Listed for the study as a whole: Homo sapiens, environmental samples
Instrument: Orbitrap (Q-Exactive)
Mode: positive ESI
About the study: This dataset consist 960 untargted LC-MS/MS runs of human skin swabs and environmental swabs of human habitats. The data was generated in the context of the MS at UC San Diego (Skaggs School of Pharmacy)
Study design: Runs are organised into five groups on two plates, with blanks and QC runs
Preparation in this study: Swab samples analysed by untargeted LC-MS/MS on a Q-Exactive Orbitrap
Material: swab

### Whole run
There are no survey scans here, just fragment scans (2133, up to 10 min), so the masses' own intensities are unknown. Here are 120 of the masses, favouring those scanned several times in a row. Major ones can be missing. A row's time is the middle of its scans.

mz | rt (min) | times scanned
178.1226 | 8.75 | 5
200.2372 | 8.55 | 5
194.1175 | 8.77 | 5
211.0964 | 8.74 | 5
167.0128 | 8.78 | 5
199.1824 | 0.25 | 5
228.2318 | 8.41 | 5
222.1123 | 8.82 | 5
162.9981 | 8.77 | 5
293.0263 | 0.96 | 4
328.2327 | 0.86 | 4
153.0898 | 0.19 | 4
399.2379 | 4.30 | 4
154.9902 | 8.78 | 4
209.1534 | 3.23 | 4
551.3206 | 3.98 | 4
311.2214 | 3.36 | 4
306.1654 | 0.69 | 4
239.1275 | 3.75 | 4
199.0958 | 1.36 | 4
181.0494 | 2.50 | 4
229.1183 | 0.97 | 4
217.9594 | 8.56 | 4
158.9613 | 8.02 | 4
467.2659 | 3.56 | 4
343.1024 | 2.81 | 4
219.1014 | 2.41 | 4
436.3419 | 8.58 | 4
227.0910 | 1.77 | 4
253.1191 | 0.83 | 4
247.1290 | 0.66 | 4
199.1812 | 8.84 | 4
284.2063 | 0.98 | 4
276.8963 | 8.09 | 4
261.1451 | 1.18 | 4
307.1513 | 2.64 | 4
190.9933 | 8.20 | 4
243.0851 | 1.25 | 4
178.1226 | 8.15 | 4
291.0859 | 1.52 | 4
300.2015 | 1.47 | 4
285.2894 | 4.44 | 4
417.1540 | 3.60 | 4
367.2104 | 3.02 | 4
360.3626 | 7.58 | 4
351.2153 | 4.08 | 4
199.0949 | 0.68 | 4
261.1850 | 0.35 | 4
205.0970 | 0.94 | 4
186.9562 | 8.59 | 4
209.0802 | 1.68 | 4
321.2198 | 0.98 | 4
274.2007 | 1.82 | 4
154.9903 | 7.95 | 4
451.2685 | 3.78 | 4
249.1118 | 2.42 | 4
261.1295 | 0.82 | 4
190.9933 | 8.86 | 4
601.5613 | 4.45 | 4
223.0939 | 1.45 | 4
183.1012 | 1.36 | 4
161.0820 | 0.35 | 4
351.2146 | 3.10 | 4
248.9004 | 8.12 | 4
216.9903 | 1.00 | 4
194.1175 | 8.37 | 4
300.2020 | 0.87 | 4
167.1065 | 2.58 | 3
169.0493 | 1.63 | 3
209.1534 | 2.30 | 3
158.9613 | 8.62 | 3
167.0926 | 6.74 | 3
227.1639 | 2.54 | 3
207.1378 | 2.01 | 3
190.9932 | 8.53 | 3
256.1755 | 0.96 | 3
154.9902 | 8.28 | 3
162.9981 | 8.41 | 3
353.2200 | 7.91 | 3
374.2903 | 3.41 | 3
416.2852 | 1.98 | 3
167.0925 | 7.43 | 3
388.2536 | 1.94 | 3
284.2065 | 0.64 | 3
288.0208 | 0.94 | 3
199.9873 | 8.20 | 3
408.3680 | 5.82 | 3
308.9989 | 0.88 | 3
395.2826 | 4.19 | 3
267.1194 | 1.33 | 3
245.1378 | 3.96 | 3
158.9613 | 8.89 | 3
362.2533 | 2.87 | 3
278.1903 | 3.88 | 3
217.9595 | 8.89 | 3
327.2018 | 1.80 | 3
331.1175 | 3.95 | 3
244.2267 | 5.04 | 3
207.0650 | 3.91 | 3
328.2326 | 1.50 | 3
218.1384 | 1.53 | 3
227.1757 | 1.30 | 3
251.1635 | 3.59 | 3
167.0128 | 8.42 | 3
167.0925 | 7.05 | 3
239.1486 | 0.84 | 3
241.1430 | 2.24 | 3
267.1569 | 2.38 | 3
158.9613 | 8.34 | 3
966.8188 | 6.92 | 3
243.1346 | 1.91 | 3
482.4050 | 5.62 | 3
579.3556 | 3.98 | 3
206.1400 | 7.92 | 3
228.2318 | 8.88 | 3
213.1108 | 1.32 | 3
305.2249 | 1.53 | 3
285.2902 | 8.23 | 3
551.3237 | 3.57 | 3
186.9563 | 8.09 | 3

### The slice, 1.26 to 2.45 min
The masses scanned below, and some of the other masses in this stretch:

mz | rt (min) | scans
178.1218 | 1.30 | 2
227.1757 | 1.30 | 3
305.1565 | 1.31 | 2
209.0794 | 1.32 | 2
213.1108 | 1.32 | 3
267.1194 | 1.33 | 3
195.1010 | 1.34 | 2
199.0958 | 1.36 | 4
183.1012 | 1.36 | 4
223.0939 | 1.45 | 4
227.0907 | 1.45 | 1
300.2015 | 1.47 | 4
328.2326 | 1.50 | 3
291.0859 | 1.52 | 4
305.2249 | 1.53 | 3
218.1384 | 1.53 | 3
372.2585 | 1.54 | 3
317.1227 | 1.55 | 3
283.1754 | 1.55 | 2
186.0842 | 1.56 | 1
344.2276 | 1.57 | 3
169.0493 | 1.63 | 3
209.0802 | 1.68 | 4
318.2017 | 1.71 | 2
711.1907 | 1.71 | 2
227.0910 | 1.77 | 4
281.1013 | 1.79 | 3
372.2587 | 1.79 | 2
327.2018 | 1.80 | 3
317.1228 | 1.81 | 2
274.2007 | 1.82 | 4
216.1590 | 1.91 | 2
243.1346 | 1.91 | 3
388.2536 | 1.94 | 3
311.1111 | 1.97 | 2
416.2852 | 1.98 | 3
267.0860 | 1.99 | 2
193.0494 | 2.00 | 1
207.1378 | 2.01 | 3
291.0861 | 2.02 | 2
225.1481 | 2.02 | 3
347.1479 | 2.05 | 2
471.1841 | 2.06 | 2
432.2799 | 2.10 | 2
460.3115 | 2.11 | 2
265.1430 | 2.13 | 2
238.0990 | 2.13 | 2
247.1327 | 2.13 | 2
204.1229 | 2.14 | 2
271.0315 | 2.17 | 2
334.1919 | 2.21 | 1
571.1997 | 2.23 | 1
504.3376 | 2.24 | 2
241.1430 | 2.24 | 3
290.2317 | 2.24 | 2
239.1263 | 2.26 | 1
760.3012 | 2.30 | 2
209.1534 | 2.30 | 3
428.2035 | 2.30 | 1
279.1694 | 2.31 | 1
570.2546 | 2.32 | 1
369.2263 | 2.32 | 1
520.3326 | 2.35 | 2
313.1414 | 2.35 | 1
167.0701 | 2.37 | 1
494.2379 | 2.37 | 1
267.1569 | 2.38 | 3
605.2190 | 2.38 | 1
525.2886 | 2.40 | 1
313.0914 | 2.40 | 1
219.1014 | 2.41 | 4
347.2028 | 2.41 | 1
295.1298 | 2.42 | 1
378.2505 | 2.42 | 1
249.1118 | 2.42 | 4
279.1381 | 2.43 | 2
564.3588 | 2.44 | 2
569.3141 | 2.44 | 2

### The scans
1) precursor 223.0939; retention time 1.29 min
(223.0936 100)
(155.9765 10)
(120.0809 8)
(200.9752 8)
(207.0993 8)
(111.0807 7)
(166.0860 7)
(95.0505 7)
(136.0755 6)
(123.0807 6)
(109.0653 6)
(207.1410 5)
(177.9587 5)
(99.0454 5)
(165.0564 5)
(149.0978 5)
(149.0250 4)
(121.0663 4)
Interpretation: Low-mass fragments fit 120.0809 C8H10N+, 111.0807 C7H11O+, 109.0653 C7H9O+. Commonly read as 120.0809 (phenylalanine immonium), though other structures fit. No confident formula. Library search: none.

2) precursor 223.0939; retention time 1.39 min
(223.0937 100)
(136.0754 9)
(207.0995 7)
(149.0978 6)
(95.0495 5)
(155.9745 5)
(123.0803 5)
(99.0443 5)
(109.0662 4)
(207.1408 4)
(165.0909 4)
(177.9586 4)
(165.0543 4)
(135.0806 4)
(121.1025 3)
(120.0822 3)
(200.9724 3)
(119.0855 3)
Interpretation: Low-mass fragments fit 99.0443 C5H7O2+, 95.0495 C6H7O+. No confident formula. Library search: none.

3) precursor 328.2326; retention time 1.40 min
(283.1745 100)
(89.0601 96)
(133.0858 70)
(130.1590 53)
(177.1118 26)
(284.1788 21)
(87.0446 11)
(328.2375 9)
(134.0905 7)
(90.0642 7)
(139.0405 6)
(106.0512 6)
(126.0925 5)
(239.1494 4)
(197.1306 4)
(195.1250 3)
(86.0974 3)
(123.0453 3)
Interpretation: Tentative composition C14H34NO7+. Likely class: Organooxygen compounds. This scan alone may not settle the call.
Assigned peaks: 87.0446: C4H7O2+; 89.0601: C4H9O2+; 133.0858: C6H13O3+; 177.1118: C8H17O4+; 239.1494: C10H23O6+; 283.1745: C12H27O7+

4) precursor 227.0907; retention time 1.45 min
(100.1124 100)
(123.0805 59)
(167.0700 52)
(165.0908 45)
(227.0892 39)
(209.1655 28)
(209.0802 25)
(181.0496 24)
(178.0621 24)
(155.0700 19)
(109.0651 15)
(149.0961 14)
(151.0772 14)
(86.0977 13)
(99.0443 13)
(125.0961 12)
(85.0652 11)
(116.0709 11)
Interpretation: Mass differences fit H2O to 209.0802, C2H6O to 181.0496, C2H4O2 to 167.0700. Low-mass fragments fit 149.0961 C10H13O+, 116.0709 C5H10NO2+, 109.0651 C7H9O+, 99.0443 C5H7O2+, 85.0652 C5H9O+. No confident formula. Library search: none.

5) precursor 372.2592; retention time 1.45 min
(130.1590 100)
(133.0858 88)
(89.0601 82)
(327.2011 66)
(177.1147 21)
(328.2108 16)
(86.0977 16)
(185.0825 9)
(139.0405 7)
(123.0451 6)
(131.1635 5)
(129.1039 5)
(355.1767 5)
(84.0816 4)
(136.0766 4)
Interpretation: Tentative composition C16H38NO8+. Likely class: Organooxygen compounds.
Assigned peaks: 89.0601: C4H9O2+; 133.0858: C6H13O3+; 177.1147: C11H15NO+•; 327.2011: C14H31O8+

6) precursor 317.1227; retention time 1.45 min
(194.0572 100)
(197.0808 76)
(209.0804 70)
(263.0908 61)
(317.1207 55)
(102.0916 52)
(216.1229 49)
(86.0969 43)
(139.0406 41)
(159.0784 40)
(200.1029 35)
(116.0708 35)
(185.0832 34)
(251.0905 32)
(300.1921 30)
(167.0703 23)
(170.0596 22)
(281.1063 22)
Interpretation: Mass differences fit 3 H2O to 263.0908. Low-mass fragments fit 116.0708 C5H10NO2+, 102.0916 C5H12NO+, 86.0969 C5H12N+. Commonly read as 86.0969 (leucine or isoleucine immonium), though other structures fit. No confident formula. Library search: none.

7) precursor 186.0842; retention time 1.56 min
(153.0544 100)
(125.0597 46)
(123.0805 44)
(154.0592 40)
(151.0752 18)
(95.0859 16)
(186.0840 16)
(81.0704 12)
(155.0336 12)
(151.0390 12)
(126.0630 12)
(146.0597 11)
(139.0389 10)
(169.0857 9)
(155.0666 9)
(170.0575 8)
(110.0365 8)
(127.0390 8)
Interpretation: Likely 3,4,5-Trimethoxyphenol, COc1cc(O)cc(OC)c1OC or a close isomer (C9H12O4, [M+H]+). The selected precursor is its M+1 isotope peak.

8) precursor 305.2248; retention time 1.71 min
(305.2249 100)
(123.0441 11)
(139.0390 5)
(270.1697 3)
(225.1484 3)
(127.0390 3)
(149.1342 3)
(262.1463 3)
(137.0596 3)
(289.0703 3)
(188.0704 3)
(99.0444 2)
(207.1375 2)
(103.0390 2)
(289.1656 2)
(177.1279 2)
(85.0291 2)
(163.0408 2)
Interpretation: Low-mass fragments fit 103.0390 C4H7O3+, 99.0444 C5H7O2+, 85.0291 C4H5O2+. No confident formula. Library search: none.

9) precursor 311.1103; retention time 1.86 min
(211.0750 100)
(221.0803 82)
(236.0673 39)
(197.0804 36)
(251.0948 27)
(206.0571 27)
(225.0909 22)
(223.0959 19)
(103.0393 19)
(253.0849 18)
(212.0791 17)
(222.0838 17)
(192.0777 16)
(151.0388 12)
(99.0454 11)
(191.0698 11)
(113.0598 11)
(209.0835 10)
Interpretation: Tentative composition C15H19O7+.
Assigned peaks: 103.0393: C4H7O3+; 113.0598: C6H9O2+; 151.0388: C8H7O3+; 191.0698: C11H11O3+; 192.0777: C11H12O3+•; 197.0804: C10H13O4+; 206.0571: C11H10O4+•; 211.0750: C14H11O2+; 221.0803: C12H13O4+; 223.0959: C12H15O4+; 236.0673: C12H12O5+•

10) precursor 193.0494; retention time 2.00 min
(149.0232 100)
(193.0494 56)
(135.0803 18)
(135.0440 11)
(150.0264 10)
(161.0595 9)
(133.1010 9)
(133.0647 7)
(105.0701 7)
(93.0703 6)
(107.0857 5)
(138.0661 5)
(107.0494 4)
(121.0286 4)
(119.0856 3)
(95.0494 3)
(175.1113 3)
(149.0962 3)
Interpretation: Ion formula C10H9O4+; adduct and structure open.
Possible structures for C10H8O4 [M+H]+ (probability): 0.07 3,4-dihydro-2,5-benzodioxocine-1,6-dione, O=C1OCCOC(=O)c2ccccc21; 0.03 3,6-dioxabicyclo[6.2.2]dodeca-1(10),8,11-triene-2,7-dione, O=C1OCCOC(=O)c2ccc1cc2; 0.90 not listed
Assigned peaks: 93.0703: C7H9+; 105.0701: C8H9+; 107.0494: C7H7O+; 135.0440: C8H7O2+; 149.0232: C8H5O3+; 193.0494: C10H9O4+ (precursor)

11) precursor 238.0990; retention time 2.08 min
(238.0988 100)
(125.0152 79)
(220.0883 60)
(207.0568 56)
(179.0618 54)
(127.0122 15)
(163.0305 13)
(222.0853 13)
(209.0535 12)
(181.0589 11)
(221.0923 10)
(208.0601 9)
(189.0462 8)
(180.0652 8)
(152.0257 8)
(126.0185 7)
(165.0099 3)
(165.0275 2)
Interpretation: C13H16ClNO, seen as [M+H]+; assigned to Ketamine, CNC1(c2ccccc2Cl)CCCCC1=O. Likely class: Benzene and substituted derivatives.
Possible structures for C13H16ClNO [M+H]+ (probability): 0.94 Ketamine, CNC1(c2ccccc2Cl)CCCCC1=O; 0.06 not listed
Assigned peaks: 125.0152: C7H6Cl+ chlorobenzyl; 152.0257: C8H7ClN+; 163.0305: C10H8Cl+; 165.0099: C9H6ClO+; 179.0618: C11H12Cl+; 189.0462: C12H10Cl+; 207.0568: C12H12ClO+; 220.0883: C13H15ClN+; 238.0988: C13H17ClNO+ (precursor)

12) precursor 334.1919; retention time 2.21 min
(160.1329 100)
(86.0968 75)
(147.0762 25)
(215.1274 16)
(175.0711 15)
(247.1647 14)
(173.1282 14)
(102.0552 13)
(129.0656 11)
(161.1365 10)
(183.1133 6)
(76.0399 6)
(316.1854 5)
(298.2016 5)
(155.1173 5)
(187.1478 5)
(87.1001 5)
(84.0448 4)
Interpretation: Low-mass fragments fit 102.0552 C4H8NO2+, 86.0968 C5H12N+, 76.0399 C2H6NO2+. Commonly read as 86.0968 (leucine or isoleucine immonium), though other structures fit. Ranked ion formulas (unconfirmed): C19H29NO2P+, score 0.56. Top candidate: [M+H]+ of C19H28NO2P. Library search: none.

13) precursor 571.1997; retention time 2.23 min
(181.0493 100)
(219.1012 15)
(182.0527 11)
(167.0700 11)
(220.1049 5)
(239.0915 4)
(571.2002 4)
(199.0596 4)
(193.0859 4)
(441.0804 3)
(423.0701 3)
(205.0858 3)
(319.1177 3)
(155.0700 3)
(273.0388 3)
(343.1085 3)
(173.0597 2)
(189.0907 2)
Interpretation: C26H35O14+; most likely C26H34O14 as [M+H]+. No structure assigned.
Assigned peaks: 167.0700: C9H11O3+; 181.0493: C9H9O4+; 219.1012: C13H15O3+; 239.0915: C12H15O5+; 571.2002: C26H35O14+ (precursor)

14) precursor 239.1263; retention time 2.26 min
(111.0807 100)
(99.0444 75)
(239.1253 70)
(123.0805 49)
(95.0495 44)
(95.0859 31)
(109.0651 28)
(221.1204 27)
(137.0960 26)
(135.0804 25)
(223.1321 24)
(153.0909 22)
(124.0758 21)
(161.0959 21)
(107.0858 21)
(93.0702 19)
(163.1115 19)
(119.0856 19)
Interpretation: Low-mass fragments fit 119.0856 C9H11+, 111.0807 C7H11O+, 109.0651 C7H9O+, 107.0858 C8H11+, 99.0444 C5H7O2+, 95.0859 C7H11+, 95.0495 C6H7O+, 93.0702 C7H9+. Ranked ion formulas (unconfirmed): C13H19O4+, score 0.33. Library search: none.

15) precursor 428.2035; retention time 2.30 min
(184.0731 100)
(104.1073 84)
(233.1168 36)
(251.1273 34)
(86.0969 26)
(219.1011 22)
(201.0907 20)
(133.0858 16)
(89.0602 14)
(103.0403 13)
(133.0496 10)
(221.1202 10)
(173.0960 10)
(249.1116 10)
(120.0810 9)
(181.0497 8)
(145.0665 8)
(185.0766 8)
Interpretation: Likely the lipid LPC 9:1;O2 (C17H34NO9P, [M+H]+). This scan alone may not settle the call.
Assigned peaks: 86.0969: C5H12N+; 89.0602: C4H9O2+; 104.1073: C5H14NO+; 120.0810: C8H10N+; 133.0496: C5H9O4+; 133.0858: C6H13O3+; 173.0960: C12H13O+; 181.0497: C9H9O4+; 184.0731: C5H15NO4P+; 201.0907: C13H13O2+; 219.1011: C13H15O3+; 233.1168: C14H17O3+; 249.1116: C14H17O4+; 251.1273: C14H19O4+

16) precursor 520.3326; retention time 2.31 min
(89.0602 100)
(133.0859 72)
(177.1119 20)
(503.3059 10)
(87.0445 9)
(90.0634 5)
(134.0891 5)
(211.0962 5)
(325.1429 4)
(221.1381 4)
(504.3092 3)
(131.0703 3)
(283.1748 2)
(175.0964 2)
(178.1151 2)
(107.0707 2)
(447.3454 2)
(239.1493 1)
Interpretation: Level 2: undecaethylene glycol | C22H46O12 | [M+NH4]+ | OCCOCCOCCOCCOCCOCCOCCOCCOCCOCCOCCO. Class: Organic oxygen compounds / Organooxygen compounds.
Assigned peaks: 87.0445: C4H7O2+; 89.0602: C4H9O2+ (piece *CCOCCO); 131.0703: C6H11O3+; 133.0859: C6H13O3+ (piece *CCOCCOCCO); 175.0964: C8H15O4+; 177.1119: C8H17O4+ (piece *CCOCCOCCOCCO); 221.1381: C10H21O5+ (piece *CCOCCOCCOCCOCCO); 503.3059: C22H47O12+

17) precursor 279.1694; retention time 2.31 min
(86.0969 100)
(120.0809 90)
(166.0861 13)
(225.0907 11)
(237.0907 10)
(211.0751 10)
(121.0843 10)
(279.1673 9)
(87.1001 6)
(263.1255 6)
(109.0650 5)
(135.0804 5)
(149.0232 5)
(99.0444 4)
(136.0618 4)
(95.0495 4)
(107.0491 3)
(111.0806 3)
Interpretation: [M+H]+ of C15H22N2O3. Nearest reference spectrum H-Leu-Phe-OH, O=C(O)C(Cc1ccccc1)NC(=O)C(N)CC(C)C; the fit is partial, so an isomer is as likely.
Assigned peaks: 86.0969: C5H12N+; 120.0809: C8H10N+; 166.0861: C9H12NO2+; 279.1673: C15H23N2O3+ (precursor)

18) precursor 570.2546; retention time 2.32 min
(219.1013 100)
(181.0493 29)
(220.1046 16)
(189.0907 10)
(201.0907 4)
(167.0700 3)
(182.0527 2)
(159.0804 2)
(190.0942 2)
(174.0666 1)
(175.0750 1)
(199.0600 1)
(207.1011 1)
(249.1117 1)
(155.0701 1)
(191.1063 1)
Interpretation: Tentatively 5'-Methoxyisolariciresinol 3alpha-O-beta-glucopyranoside, COc1cc2c(cc1O)C(c1cc(OC)c(O)c(OC)c1)C(COC1OC(CO)C(O)C(O)C1O)C(CO)C2 or a related isomer (C27H36O12, [M+NH4]+). Likely class: Lignan glycosides.
Possible structures for C27H36O12 [M+NH4]+ (probability): 0.18 5'-Methoxyisolariciresinol 3alpha-O-beta-glucopyranoside, COc1cc2c(cc1O)C(c1cc(OC)c(O)c(OC)c1)C(COC1OC(CO)C(O)C(O)C1O)C(CO)C2; 0.13 Lyoniside, COc1cc(C2c3c(cc(OC)c(O)c3OC)CC(CO)C2COC2OCC(O)C(O)C2O)cc(OC)c1O; 0.69 not listed
Assigned peaks: 181.0493: C9H9O4+; 189.0907: C12H13O2+; 219.1013: C13H15O3+

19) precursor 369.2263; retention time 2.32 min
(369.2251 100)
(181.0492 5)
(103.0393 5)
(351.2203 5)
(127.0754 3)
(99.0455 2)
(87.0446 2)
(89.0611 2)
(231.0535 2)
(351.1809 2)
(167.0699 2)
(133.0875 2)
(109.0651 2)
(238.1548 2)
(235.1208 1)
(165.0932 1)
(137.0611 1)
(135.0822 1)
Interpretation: Tentative composition C18H34NaO6+. This scan alone may not settle the call.

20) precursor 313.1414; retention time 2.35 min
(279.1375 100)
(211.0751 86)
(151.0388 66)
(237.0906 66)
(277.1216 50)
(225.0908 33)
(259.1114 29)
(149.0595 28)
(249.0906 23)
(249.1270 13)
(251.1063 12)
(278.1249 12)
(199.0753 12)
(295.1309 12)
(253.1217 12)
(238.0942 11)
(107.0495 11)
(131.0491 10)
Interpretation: Reads as metal adduct ion.

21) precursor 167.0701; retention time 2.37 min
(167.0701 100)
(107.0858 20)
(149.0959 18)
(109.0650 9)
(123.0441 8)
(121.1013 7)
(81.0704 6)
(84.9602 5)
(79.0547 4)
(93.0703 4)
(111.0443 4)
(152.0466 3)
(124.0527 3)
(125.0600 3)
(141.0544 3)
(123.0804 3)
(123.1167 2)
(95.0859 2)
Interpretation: C9H11O3+; most likely C9H10O3 as [M+H]+. No structure assigned.
Assigned peaks: 79.0547: C6H7+; 81.0704: C6H9+; 93.0703: C7H9+; 95.0859: C7H11+; 109.0650: C7H9O+; 111.0443: C6H7O2+; 123.0441: C7H7O2+; 124.0527: C7H8O2+•; 125.0600: C7H9O2+; 141.0544: C7H9O3+; 152.0466: C8H8O3+•; 167.0701: C9H11O3+ (precursor)

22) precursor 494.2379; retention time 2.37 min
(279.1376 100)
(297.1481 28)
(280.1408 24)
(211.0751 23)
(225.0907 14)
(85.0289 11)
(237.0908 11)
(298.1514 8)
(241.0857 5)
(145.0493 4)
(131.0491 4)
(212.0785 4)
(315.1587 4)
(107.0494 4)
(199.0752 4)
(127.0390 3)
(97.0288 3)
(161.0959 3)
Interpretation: C25H36NO9+; most likely C25H32O9 as [M+NH4]+. No structure assigned.

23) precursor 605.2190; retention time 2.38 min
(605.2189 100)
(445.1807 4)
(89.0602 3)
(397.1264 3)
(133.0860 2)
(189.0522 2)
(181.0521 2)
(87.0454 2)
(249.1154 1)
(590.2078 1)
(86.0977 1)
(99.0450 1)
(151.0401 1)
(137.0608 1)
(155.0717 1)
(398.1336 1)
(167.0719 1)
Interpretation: Low-mass fragments fit 133.0860 C6H13O3+, 89.0602 C4H9O2+. Commonly read as 133.0860 (polyethylene glycol unit), 89.0602 (polyethylene glycol unit), though other structures fit. No confident formula. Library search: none.

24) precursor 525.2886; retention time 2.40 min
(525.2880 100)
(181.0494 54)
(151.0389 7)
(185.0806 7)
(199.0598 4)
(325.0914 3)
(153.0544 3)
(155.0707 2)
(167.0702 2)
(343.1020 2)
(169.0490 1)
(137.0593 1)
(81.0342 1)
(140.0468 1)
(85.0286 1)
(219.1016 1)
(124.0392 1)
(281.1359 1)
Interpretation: Elutes with scan 16, and together they fit one molecule, C22H46O12, as [M+NH4]+ there and [M+Na]+ here. [M+Na]+ of C22H46O12; best candidate, uncertain: undecaethylene glycol, OCCOCCOCCOCCOCCOCCOCCOCCOCCOCCOCCO. This ion alone may not settle the call.
Assigned peaks: 151.0389: C8H7O3+; 153.0544: C8H9O3+; 181.0494: C9H9O4+; 185.0806: C9H13O4+; 199.0598: C9H11O5+; 525.2880: C22H46NaO12+ (precursor)

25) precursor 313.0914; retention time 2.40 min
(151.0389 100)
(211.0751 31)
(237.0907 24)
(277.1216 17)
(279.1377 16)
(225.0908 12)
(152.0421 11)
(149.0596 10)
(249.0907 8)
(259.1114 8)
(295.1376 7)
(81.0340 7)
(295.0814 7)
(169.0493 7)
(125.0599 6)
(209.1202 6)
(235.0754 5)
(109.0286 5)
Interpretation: Tentative composition C14H17O8+.
Assigned peaks: 81.0340: C5H5O+; 109.0286: C6H5O2+; 125.0599: C7H9O2+; 149.0596: C9H9O2+; 151.0389: C8H7O3+; 169.0493: C8H9O4+; 295.0814: C14H15O7+

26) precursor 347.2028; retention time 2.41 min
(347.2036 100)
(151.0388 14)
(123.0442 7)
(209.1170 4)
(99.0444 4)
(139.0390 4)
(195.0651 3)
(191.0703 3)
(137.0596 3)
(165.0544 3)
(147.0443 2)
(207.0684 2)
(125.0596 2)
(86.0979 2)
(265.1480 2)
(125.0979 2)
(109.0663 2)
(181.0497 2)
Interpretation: Low-mass fragments fit 139.0390 C7H7O3+, 125.0596 C7H9O2+, 123.0442 C7H7O2+, 99.0444 C5H7O2+. No confident formula. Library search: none.

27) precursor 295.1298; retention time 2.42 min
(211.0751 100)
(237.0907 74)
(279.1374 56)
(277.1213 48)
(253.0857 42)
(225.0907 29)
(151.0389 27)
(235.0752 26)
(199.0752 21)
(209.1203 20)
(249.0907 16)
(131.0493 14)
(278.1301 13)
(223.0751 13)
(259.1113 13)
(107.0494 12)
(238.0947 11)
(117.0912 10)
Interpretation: Low-mass fragments fit 117.0912 C6H13O2+, 107.0494 C7H7O+. No confident formula. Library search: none.

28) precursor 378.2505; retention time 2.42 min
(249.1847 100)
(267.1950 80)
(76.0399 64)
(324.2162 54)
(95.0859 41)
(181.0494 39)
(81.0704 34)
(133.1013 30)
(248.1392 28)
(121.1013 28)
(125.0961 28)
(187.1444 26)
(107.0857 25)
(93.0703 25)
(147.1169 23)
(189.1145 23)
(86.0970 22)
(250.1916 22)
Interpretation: C18H36NO7+; most likely C18H35NO7 as [M+H]+. No structure assigned. Likely class: Carboxylic acids and derivatives.
Assigned peaks: 76.0399: C2H6NO2+; 81.0704: C6H9+; 86.0970: C5H12N+; 93.0703: C7H9+; 95.0859: C7H11+; 107.0857: C8H11+; 121.1013: C9H13+; 133.1013: C10H13+; 147.1169: C11H15+; 181.0494: C9H9O4+; 189.1145: C12H15NO+•; 249.1847: C16H25O2+; 250.1916: C16H26O2+•; 267.1950: C16H27O3+; 324.2162: C18H30NO4+

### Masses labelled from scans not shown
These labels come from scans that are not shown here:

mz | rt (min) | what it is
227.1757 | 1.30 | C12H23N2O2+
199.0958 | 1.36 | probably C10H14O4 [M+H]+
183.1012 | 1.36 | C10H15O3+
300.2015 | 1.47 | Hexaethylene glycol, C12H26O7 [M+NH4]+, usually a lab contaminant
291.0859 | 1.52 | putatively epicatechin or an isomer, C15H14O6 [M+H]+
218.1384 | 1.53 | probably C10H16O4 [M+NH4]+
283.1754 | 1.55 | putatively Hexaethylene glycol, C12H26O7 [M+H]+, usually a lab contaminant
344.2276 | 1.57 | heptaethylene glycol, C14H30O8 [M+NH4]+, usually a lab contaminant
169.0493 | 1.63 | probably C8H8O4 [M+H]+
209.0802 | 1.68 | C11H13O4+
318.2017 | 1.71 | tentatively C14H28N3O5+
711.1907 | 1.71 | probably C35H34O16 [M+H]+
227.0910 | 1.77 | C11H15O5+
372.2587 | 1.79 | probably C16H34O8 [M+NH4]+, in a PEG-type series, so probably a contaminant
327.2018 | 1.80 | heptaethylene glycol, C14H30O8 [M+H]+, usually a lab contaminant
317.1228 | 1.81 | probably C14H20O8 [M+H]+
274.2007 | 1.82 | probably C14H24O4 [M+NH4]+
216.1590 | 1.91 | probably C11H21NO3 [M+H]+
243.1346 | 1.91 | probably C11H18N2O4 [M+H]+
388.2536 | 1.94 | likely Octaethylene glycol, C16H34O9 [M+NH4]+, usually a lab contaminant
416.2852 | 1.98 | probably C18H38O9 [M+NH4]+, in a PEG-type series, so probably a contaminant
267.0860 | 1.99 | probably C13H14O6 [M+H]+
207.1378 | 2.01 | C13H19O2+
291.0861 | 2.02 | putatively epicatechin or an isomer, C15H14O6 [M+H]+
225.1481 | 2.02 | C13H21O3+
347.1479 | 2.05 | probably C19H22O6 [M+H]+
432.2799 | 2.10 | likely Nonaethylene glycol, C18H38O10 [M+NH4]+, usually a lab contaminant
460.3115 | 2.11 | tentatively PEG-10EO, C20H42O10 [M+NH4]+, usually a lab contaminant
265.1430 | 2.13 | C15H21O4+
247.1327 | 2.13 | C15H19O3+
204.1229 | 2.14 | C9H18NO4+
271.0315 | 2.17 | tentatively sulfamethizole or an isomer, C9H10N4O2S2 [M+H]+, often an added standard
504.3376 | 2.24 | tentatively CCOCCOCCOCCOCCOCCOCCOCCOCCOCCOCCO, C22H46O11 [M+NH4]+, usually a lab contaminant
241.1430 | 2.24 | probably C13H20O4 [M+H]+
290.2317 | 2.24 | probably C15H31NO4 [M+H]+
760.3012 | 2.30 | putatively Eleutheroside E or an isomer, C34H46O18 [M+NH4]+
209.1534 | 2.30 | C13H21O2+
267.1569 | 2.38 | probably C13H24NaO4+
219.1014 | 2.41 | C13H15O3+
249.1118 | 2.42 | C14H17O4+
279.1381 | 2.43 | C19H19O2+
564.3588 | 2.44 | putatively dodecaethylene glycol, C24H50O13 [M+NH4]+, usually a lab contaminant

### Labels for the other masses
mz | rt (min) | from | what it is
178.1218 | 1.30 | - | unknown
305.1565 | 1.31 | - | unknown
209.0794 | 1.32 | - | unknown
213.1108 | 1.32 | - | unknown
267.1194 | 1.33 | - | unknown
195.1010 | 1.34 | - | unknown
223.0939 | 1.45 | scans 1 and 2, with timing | probably [M+Na]+ of the molecule that gives 218.1384 (C10H16O4)
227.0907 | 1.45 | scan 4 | unknown
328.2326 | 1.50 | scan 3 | tentatively C14H34NO7+, in a PEG-type series, so probably a contaminant
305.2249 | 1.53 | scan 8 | unknown
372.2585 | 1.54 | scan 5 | tentatively C16H38NO8+, in a PEG-type series, so probably a contaminant
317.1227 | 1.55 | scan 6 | unknown
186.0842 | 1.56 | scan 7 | perhaps an isotope peak of C9H13O4+
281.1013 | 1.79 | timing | probably [M+H-2H2O]+ of the molecule that gives 317.1228 (C14H20O8)
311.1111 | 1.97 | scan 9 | tentatively C15H19O7+
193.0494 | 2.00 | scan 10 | C10H9O4+
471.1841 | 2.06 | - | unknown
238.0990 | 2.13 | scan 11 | Ketamine, C13H16ClNO [M+H]+
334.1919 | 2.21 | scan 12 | unknown
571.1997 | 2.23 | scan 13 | probably C26H34O14 [M+H]+
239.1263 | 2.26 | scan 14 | unknown
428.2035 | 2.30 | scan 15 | likely LPC 9:1;O2, C17H34NO9P [M+H]+
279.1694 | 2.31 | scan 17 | tentatively H-Leu-Phe-OH or an isomer, C15H22N2O3 [M+H]+
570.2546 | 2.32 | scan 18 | tentatively 5'-Methoxyisolariciresinol 3alpha-O-beta-glucopyranoside or an isomer, C27H36O12 [M+NH4]+
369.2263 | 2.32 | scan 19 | tentatively C18H34NaO6+
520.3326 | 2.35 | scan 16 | putatively undecaethylene glycol, C22H46O12 [M+NH4]+, usually a lab contaminant
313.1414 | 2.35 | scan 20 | probably a metal adduct ion
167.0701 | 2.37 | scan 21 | probably C9H10O3 [M+H]+
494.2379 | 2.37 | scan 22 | probably C25H32O9 [M+NH4]+
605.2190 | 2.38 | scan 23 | unknown
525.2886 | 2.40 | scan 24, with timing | probably [M+Na]+ of the molecule that gives 520.3326 (putatively undecaethylene glycol), usually a lab contaminant
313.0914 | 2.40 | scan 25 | tentatively C14H17O8+
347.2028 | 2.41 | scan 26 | unknown
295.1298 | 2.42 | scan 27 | unknown
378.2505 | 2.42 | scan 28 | probably C18H35NO7 [M+H]+
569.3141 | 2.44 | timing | probably [M+Na]+ of the molecule that gives 564.3588 (putatively dodecaethylene glycol), usually a lab contaminant

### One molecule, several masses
- At 1.53 min, 2 masses probably come from one molecule, C10H16O4: 218.1384 [M+NH4]+ and 223.0939 [M+Na]+.
- At 1.81 min, 2 masses probably come from one molecule, C14H20O8: 317.1228 [M+H]+ and 281.1013 [M+H-2H2O]+.
- At 2.35 min, 2 masses probably come from one molecule, putatively undecaethylene glycol (C22H46O12), usually a lab contaminant: 520.3326 [M+NH4]+ and 525.2886 [M+Na]+.
- At 2.44 min, 2 masses probably come from one molecule, putatively dodecaethylene glycol (C24H50O13), usually a lab contaminant: 564.3588 [M+NH4]+ and 569.3141 [M+Na]+.